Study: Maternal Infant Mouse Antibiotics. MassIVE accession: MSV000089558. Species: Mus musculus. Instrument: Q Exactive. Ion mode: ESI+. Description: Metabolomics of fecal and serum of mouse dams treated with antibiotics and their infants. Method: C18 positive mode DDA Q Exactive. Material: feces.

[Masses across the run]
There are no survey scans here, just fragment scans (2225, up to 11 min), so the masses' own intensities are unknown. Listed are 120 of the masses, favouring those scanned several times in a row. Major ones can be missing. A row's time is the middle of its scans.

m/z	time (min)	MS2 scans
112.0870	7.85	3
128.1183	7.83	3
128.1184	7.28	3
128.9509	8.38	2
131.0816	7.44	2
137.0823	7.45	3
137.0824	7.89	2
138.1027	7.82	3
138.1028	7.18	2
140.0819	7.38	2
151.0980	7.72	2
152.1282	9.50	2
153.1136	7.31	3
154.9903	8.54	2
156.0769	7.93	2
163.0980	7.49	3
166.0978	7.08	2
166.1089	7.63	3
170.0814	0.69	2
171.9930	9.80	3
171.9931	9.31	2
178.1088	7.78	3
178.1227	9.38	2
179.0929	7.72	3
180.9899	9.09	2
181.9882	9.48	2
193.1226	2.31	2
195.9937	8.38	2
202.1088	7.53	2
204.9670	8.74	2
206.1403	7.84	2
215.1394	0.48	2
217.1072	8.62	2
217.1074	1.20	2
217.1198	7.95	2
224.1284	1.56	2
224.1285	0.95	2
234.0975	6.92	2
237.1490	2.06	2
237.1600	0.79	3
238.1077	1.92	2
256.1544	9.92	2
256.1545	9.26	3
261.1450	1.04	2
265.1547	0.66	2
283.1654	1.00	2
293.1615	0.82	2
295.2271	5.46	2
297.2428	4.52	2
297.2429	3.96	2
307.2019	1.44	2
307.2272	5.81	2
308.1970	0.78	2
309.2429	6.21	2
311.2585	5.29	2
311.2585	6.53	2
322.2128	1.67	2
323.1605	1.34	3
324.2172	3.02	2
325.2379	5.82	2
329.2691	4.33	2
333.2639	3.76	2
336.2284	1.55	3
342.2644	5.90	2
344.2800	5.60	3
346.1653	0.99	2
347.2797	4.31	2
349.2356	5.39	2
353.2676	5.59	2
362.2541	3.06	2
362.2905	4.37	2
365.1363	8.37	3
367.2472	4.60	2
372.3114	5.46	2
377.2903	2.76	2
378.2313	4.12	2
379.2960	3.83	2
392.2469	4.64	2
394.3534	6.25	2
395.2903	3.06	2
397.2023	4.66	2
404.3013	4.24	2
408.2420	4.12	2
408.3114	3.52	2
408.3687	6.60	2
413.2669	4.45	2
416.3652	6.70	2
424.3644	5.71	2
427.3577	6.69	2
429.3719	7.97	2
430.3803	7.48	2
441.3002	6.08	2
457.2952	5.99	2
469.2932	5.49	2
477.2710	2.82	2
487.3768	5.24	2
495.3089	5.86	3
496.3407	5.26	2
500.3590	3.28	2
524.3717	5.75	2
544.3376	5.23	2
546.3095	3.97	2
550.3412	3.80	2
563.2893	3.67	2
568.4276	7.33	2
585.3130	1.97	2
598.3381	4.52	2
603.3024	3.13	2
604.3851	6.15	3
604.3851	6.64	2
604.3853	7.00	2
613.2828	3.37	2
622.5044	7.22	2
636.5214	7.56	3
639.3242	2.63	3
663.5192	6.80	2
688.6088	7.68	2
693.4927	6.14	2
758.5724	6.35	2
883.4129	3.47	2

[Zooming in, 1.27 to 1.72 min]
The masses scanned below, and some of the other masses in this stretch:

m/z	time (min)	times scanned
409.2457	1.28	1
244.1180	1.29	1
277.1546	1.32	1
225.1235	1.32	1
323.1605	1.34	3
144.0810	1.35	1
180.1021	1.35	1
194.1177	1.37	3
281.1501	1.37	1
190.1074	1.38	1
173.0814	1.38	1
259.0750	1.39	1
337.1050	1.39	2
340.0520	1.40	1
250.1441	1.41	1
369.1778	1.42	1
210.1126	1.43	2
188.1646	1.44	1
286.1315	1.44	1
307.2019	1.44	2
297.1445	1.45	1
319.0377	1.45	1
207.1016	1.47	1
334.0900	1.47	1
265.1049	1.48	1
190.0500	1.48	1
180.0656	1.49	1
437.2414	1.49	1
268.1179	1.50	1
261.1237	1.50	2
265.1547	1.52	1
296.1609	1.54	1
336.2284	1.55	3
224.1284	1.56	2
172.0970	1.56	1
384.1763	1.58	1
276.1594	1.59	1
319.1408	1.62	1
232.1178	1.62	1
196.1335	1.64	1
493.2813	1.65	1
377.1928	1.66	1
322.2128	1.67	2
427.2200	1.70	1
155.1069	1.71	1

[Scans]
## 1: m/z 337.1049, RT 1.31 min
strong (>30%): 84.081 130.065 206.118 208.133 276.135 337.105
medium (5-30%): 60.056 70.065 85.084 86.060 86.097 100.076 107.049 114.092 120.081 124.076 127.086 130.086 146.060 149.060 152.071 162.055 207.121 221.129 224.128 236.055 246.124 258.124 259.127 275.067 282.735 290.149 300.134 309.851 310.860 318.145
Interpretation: Fragments with one fitting formula: 152.071 C8H10NO2+, 130.086 C6H12NO2+, 130.065 C9H8N+, 127.086 C6H11N2O+, 124.076 C7H10NO+, 120.081 C8H10N+, 114.092 C6H12NO+, 107.049 C7H7O+, 100.076 C5H10NO+, 86.097 C5H12N+, 86.060 C4H8NO+, 84.081 C5H10N+, 70.065 C4H8N+. Possible markers: 130.065 (indole methylene), 86.097 (leucine or isoleucine immonium), 84.081 (lysine or pipecolate immonium). No formula scored well. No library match.

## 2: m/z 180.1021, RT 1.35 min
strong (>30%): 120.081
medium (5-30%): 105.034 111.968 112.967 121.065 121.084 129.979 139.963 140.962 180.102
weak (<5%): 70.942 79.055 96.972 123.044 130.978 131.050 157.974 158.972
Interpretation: [M+H]+ of C10H13NO2: Methyl l-phenylalaninate, COC(=O)C(N)Cc1ccccc1. Confidence 0.98. Class: Carboxylic acids and derivatives.
Structure candidates for C10H13NO2 [M+H]+, most likely first:
  Methyl l-phenylalaninate, COC(=O)C(N)Cc1ccccc1 (0.98)
  none of these (0.02)
Peaks:
  180.102 precursor
  121.065 C8H9O+ (C2H5NO lost)
  120.081 C8H10N+ phenylalanine immonium
  105.034 C7H5O+ (C3H9NO lost)

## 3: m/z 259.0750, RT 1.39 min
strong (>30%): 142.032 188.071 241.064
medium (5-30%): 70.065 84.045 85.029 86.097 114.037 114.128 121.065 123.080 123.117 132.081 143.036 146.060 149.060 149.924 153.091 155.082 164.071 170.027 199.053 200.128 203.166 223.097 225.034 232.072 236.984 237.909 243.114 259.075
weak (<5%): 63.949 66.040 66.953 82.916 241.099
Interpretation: Ion formula probably C10H15N2O4S+. Confidence 0.59.
Peaks:
  259.075 precursor
  241.064 C10H13N2O3S+ (H2O lost)
  225.034 C9H9N2O3S+
  199.053 C8H11N2O2S+ (C2H4O2 lost)
  170.027 C7H8NO2S+ (C3H7NO2 lost)
  164.071 C9H10NO2+ (CH5NO2S lost)
  155.082 C7H11N2O2+
  153.091 C9H13O2+
  149.060 C9H9O2+
  146.060 C9H8NO+
  142.032 C6H8NOS+
  132.081 C9H10N+
  123.117 C9H15+
  123.080 C8H11O+
  121.065 C8H9O+
  114.037 C5H8NS+
  86.097 C5H12N+
  85.029 C4H5O2+
  84.045 C4H6NO+
  70.065 C4H8N+

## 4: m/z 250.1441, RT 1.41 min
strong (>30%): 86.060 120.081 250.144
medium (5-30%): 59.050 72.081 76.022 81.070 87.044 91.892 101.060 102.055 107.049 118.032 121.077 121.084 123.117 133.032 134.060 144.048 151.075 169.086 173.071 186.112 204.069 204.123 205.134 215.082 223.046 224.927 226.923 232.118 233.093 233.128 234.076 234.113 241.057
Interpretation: Ion formula probably C14H20NO3+.

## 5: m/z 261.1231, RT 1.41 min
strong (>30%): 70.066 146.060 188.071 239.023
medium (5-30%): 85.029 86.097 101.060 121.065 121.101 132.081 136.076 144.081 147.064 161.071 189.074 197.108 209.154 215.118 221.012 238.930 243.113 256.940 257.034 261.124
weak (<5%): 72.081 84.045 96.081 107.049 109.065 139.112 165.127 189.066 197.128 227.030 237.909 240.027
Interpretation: Ion C14H17N2O3+, likely [M+H]+ of C14H16N2O3; structure open. Confidence 0.97.
Structure candidates for C14H16N2O3 [M+H]+, most likely first:
  3-(1H-indol-3-yl)-2-(2-oxopropylamino)propanoic acid, CC(=O)CNC(Cc1c[nH]c2ccccc12)C(=O)O (0.23)
  3-(1H-indol-3-yl)-2-(propanoylamino)propanoic acid, CCC(=O)NC(Cc1c[nH]c2ccccc12)C(=O)O (in silico) (0.03)
  none of these (0.74)
Peaks:
  261.124 precursor
  243.113 C14H15N2O2+ (H2O lost)
  215.118 C13H15N2O+ (CH2O2 lost)
  197.108 C13H13N2+ (CH2O2 + H2O lost)
  189.066 C10H9N2O2+ (C4H8O lost)
  188.071 C11H10NO2+ (C3H7NO lost)
  165.127 C11H17O+ (C3N2O2 lost)
  161.071 C9H9N2O+
  146.060 C9H8NO+
  144.081 C10H10N+
  136.076 C8H10NO+
  132.081 C9H10N+
  121.065 C8H9O+
  109.065 C7H9O+
  107.049 C7H7O+
  101.060 C5H9O2+
  96.081 C6H10N+
  86.097 C5H12N+
  85.029 C4H5O2+
  72.081 C4H10N+
  70.066 C4H8N+

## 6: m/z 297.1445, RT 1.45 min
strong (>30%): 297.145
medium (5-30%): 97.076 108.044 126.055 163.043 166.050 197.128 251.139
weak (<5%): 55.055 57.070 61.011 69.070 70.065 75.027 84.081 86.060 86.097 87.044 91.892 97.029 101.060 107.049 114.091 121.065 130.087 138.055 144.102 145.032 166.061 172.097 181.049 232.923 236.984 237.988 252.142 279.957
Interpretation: Ion formula probably C14H21N2O5+. Confidence 0.55.
Peaks:
  297.145 precursor
  251.139 C13H19N2O3+ (CH2O2 lost)
  197.128 C10H17N2O2+
  181.049 C9H9O4+
  172.097 C8H14NO3+
  166.050 C8H8NO3+
  144.102 C7H14NO2+
  138.055 C7H8NO2+
  130.087 C6H12NO2+
  126.055 C6H8NO2+
  121.065 C8H9O+
  114.091 C6H12NO+
  108.044 C6H6NO+
  107.049 C7H7O+
  101.060 C5H9O2+
  97.076 C5H9N2+
  97.029 C5H5O2+
  87.044 C4H7O2+
  86.097 C5H12N+
  86.060 C4H8NO+
  84.081 C5H10N+
  70.065 C4H8N+
  69.070 C5H9+
  57.070 C4H9+
  55.055 C4H7+

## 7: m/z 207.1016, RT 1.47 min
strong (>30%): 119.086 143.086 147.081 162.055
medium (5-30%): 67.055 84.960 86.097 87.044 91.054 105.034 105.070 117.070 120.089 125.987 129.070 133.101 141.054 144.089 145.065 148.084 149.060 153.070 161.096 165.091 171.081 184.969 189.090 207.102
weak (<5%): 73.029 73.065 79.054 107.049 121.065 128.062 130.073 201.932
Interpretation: The ion is C12H15O3+. Confidence 1.00.
Peaks:
  207.102 precursor
  189.090 C12H13O2+ (H2O lost)
  171.081 C12H11O+ (2 H2O lost)
  165.091 C10H13O2+ (C2H2O lost)
  161.096 C11H13O+ (CH2O2 lost)
  153.070 C12H9+ (3 H2O lost)
  149.060 C9H9O2+ (C3H6O lost)
  147.081 C10H11O+ (C2H4O2 lost)
  145.065 C10H9O+ (C2H6O2 lost)
  143.086 C11H11+ (CH2O2 + H2O lost)
  141.054 C7H9O3+ (C5H6 lost)
  133.101 C10H13+ (C2H2O3 lost)
  129.070 C10H9+ (C2H6O3 lost)
  119.086 C9H11+ (C3H4O3 lost)
  117.070 C9H9+ (C3H6O3 lost)
  105.070 C8H9+
  105.034 C7H5O+
  91.054 C7H7+
  87.044 C4H7O2+
  79.054 C6H7+
  73.065 C4H9O+
  73.029 C3H5O2+
  67.055 C5H7+

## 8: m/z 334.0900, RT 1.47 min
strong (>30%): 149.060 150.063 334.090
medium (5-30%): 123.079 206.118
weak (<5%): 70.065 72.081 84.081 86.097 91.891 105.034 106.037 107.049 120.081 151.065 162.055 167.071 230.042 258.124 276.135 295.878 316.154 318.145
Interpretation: Fragments with one fitting formula: 107.049 C7H7O+, 70.065 C4H8N+. No formula scored well. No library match.

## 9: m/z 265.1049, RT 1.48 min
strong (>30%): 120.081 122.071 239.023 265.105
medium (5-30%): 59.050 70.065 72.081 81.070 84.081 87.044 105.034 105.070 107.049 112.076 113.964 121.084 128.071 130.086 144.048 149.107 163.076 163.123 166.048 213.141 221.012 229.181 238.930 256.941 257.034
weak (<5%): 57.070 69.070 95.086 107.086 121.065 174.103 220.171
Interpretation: Fragments with one fitting formula: 174.103 C10H12N3+, 149.107 C9H13N2+, 130.086 C6H12NO2+, 128.071 C6H10NO2+, 122.071 C6H8N3+, 121.065 C8H9O+, 120.081 C8H10N+, 112.076 C6H10NO+, 107.086 C8H11+, 107.049 C7H7O+, 105.070 C8H9+, 95.086 C7H11+, 87.044 C4H7O2+, 84.081 C5H10N+, 81.070 C6H9+, 72.081 C4H10N+, 70.065 C4H8N+, 69.070 C5H9+, 59.050 C3H7O+, 57.070 C4H9+. Possible markers: 120.081 (phenylalanine immonium). No formula scored well. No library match.

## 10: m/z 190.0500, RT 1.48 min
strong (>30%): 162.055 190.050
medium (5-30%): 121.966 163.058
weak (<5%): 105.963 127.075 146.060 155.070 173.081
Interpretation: [M+H]+ of C10H7NO3; best candidate, uncertain: Kynurenic acid, O=C(O)c1cc(=O)c2ccccc2[nH]1. Confidence 0.54. Class: Quinolines and derivatives.
Structure candidates for C10H7NO3 [M+H]+, most likely first:
  Kynurenic acid, O=C(O)c1cc(=O)c2ccccc2[nH]1 (0.54)
  8-hydroxy-2-quinolinecarboxylic acid, O=C(O)c1ccc2cccc(O)c2n1 (0.05)
  none of these (0.41)
Peaks:
  190.050 precursor
  162.055 C9H8NO2+ (CO lost)

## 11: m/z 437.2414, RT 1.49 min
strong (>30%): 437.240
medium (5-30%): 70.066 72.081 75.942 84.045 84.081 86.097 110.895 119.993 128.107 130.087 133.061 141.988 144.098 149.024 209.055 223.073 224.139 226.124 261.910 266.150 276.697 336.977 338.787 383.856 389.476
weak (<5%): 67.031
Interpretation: Fragments with one fitting formula: 130.087 C6H12NO2+, 128.107 C7H14NO+, 86.097 C5H12N+, 84.081 C5H10N+, 84.045 C4H6NO+, 72.081 C4H10N+, 70.066 C4H8N+. Possible markers: 86.097 (leucine or isoleucine immonium), 84.081 (lysine or pipecolate immonium), 84.045 (glutamate or glutamine fragment). No formula scored well. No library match.

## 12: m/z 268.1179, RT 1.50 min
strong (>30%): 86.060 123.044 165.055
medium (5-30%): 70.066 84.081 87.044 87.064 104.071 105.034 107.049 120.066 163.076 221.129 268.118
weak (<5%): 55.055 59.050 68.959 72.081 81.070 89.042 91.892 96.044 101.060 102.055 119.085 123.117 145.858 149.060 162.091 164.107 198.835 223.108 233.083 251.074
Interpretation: Ion C13H18NO5+, likely [M+H]+ of C13H17NO5; structure open. Confidence 0.95. Class: Carboxylic acids and derivatives.
Structure candidates for C13H17NO5 [M+H]+, most likely first:
  O=C(O)CCCNC(=O)CCc1ccc(O)c(O)c1 (in silico) (0.22)
  none of these (0.78)
Peaks:
  268.118 precursor
  165.055 C9H9O3+
  163.076 C10H11O2+
  149.060 C9H9O2+
  123.044 C7H7O2+
  120.066 C4H10NO3+
  107.049 C7H7O+
  105.034 C7H5O+
  104.071 C4H10NO2+
  96.044 C5H6NO+
  87.044 C4H7O2+
  86.060 C4H8NO+
  84.081 C5H10N+
  70.066 C4H8N+

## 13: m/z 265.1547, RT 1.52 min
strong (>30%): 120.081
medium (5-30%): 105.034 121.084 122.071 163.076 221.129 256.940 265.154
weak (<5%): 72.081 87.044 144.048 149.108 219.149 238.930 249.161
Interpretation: Likely Phenylalanylvaline, CC(C)C(NC(=O)C(N)Cc1ccccc1)C(=O)O or a close isomer (C14H20N2O3, [M+H]+). Confidence 0.85. Class: Carboxylic acids and derivatives.
Peaks:
  265.154 precursor
  221.129 C12H17N2O2+ (C2H4O lost)
  163.076 C10H11O2+
  149.108 C9H13N2+
  120.081 C8H10N+
  105.034 C7H5O+

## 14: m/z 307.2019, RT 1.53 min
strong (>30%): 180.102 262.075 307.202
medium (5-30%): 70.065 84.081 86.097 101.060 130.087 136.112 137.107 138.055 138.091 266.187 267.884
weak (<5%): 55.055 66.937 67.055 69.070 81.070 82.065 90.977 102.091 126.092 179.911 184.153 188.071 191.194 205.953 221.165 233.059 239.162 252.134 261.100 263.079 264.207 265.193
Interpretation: Ion formula probably C17H27N2O3+. This scan alone may not settle the call. Confidence 0.75.
Peaks:
  307.202 precursor
  221.165 C13H21N2O+ (C4H6O2 lost)
  180.102 C10H14NO2+
  138.091 C8H12NO+
  138.055 C7H8NO2+
  137.107 C8H13N2+
  136.112 C9H14N+
  130.087 C6H12NO2+
  126.092 C7H12NO+
  101.060 C5H9O2+
  86.097 C5H12N+
  84.081 C5H10N+
  70.065 C4H8N+
  69.070 C5H9+
  67.055 C5H7+
  55.055 C4H7+

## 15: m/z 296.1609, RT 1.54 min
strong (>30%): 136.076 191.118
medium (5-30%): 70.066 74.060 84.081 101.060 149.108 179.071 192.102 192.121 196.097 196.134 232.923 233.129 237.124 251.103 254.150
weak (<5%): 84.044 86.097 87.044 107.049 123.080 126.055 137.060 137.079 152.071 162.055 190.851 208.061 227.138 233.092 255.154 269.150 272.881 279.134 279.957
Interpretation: C14H22N3O4+ fits the precursor's mass; [M+H]+ of C14H21N3O4. Structure not assigned.
Peaks:
  254.150 C12H20N3O3+ (C2H2O lost)
  251.103 C12H15N2O4+ (C2H7N lost)
  237.124 C12H17N2O3+ (C2H5NO lost)
  233.129 C13H17N2O2+ (CH5NO2 lost)
  208.061 C10H10NO4+ (C4H12N2 lost)
  196.134 C11H18NO2+
  196.097 C10H14NO3+
  192.102 C11H14NO2+
  191.118 C11H15N2O+
  179.071 C10H11O3+
  149.108 C9H13N2+
  136.076 C8H10NO+
  126.055 C6H8NO2+
  101.060 C5H9O2+
  87.044 C4H7O2+
  86.097 C5H12N+
  84.081 C5H10N+
  84.044 C4H6NO+
  74.060 C3H8NO+
  70.066 C4H8N+

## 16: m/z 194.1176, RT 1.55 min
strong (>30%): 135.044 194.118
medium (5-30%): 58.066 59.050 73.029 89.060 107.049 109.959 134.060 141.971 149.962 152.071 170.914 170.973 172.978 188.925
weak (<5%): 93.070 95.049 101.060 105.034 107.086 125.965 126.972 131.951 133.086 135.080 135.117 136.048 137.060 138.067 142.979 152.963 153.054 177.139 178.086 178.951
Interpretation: Ion formula probably C11H16NO2+. Confidence 0.66.
Structure candidates for C11H16NO2 [M]+, most likely first:
  (3-carboxyphenyl)methyl-trimethylazanium, C[N+](C)(C)Cc1cccc(C(=O)O)c1 (0.35)
  (4-carboxyphenyl)methyl-trimethylazanium, C[N+](C)(C)Cc1ccc(C(=O)O)cc1 (0.05)
  none of these (0.60)
Peaks:
  194.118 precursor
  178.086 C10H12NO2+ (CH4 lost)
  152.071 C8H10NO2+ (C3H6 lost)
  137.060 C8H9O2+ (C3H7N lost)
  135.117 C10H15+ (CHNO2 lost)
  135.080 C9H11O+ (C2H5NO lost)
  135.044 C8H7O2+ (C3H9N lost)
  134.060 C8H8NO+ (C3H8O lost)
  107.086 C8H11+ (C3H5NO2 lost)
  107.049 C7H7O+ (C4H9NO lost)
  105.034 C7H5O+ (C4H11NO lost)
  101.060 C5H9O2+ (C6H7N lost)
  95.049 C6H7O+ (C5H9NO lost)
  93.070 C7H9+
  73.029 C3H5O2+
  59.050 C3H7O+
  58.066 C3H8N+

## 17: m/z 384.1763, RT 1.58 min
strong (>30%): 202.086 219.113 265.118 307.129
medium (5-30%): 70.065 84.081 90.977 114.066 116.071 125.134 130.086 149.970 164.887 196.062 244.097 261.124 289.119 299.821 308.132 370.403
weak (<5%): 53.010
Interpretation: The ion is C17H26N3O7+. Confidence 0.94. Class: Carboxylic acids and derivatives.
Peaks:
  307.129 C15H19N2O5+ (C2H7NO2 lost)
  289.119 C15H17N2O4+
  265.118 C13H17N2O4+
  261.124 C14H17N2O3+
  244.097 C14H14NO3+
  219.113 C12H15N2O2+
  202.086 C12H12NO2+
  130.086 C6H12NO2+
  125.134 C9H17+
  116.071 C5H10NO2+
  114.066 C4H8N3O+
  84.081 C5H10N+
  70.065 C4H8N+

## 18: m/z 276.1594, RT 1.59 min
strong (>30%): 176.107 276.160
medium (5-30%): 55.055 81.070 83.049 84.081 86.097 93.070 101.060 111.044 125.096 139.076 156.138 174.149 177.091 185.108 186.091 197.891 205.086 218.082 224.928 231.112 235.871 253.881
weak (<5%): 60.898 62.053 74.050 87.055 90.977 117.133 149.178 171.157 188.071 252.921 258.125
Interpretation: Ion formula probably C16H22NO3+. Confidence 0.57.
Peaks:
  276.160 precursor
  218.082 C12H12NO3+ (C4H10 lost)
  205.086 C12H13O3+ (C4H9N lost)
  188.071 C11H10NO2+ (C5H12O lost)
  186.091 C12H12NO+ (C4H10O2 lost)
  177.091 C11H13O2+ (C5H9NO lost)
  176.107 C11H14NO+
  156.138 C9H18NO+
  139.076 C8H11O2+
  125.096 C8H13O+
  111.044 C6H7O2+
  101.060 C5H9O2+
  93.070 C7H9+
  86.097 C5H12N+
  84.081 C5H10N+
  83.049 C5H7O+
  81.070 C6H9+
  55.055 C4H7+

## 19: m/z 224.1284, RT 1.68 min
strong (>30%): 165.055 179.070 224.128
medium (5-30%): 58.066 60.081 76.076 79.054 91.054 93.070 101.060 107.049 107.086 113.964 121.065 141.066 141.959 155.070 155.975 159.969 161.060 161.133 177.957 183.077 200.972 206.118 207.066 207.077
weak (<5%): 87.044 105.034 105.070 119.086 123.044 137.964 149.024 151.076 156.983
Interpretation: The ion is C12H18NO3+. This scan alone may not settle the call. Confidence 0.91.
Peaks:
  224.128 precursor
  206.118 C12H16NO2+ (H2O lost)
  179.070 C10H11O3+ (C2H7N lost)
  165.055 C9H9O3+ (C3H9N lost)
  161.060 C10H9O2+
  155.070 C8H11O3+ (C4H7N lost)
  151.076 C9H11O2+ (C3H7NO lost)
  123.044 C7H7O2+
  121.065 C8H9O+
  119.086 C9H11+
  107.086 C8H11+
  107.049 C7H7O+
  105.070 C8H9+
  105.034 C7H5O+
  101.060 C5H9O2+
  93.070 C7H9+
  91.054 C7H7+
  87.044 C4H7O2+
  79.054 C6H7+
  76.076 C3H10NO+
  60.081 C3H10N+
  58.066 C3H8N+

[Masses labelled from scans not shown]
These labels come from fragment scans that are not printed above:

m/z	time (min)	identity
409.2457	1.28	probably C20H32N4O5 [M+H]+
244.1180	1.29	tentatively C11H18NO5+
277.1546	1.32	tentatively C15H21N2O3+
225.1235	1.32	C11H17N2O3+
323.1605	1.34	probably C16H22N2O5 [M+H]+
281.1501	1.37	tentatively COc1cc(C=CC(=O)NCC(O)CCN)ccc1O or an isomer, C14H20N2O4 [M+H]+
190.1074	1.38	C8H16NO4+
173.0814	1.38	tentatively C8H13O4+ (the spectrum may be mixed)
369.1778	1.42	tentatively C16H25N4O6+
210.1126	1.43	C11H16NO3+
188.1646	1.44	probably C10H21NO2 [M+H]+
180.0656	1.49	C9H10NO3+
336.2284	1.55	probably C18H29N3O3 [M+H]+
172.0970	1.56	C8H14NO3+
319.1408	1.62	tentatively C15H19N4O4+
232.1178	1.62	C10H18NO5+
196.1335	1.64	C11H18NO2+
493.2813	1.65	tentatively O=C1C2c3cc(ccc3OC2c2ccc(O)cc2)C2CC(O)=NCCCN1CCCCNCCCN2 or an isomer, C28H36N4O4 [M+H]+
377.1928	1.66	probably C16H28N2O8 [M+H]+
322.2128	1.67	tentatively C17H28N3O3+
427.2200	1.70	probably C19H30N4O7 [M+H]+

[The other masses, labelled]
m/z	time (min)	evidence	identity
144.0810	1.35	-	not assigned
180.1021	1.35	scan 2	Methyl l-phenylalaninate, C10H13NO2 [M+H]+
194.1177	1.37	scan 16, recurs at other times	tentatively C11H16NO2+ (perhaps background, or a peak's tail)
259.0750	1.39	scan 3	tentatively C10H15N2O4S+
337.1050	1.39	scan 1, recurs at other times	not assigned (perhaps background, or a peak's tail)
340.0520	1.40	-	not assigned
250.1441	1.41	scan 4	tentatively C14H20NO3+
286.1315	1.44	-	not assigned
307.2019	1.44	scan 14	tentatively C17H27N2O3+
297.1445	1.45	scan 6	tentatively C14H21N2O5+
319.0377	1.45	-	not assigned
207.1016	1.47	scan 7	C12H15O3+
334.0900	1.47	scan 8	not assigned
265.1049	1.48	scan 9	not assigned
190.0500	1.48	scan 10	tentatively Kynurenic acid, C10H7NO3 [M+H]+
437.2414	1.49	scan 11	not assigned
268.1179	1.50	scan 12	probably C13H17NO5 [M+H]+
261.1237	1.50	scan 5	probably C14H16N2O3 [M+H]+
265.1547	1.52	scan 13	likely Phenylalanylvaline or an isomer, C14H20N2O3 [M+H]+
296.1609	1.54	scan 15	probably C14H21N3O4 [M+H]+
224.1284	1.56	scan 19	probably C12H18NO3+
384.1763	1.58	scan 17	C17H26N3O7+
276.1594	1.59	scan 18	tentatively C16H22NO3+
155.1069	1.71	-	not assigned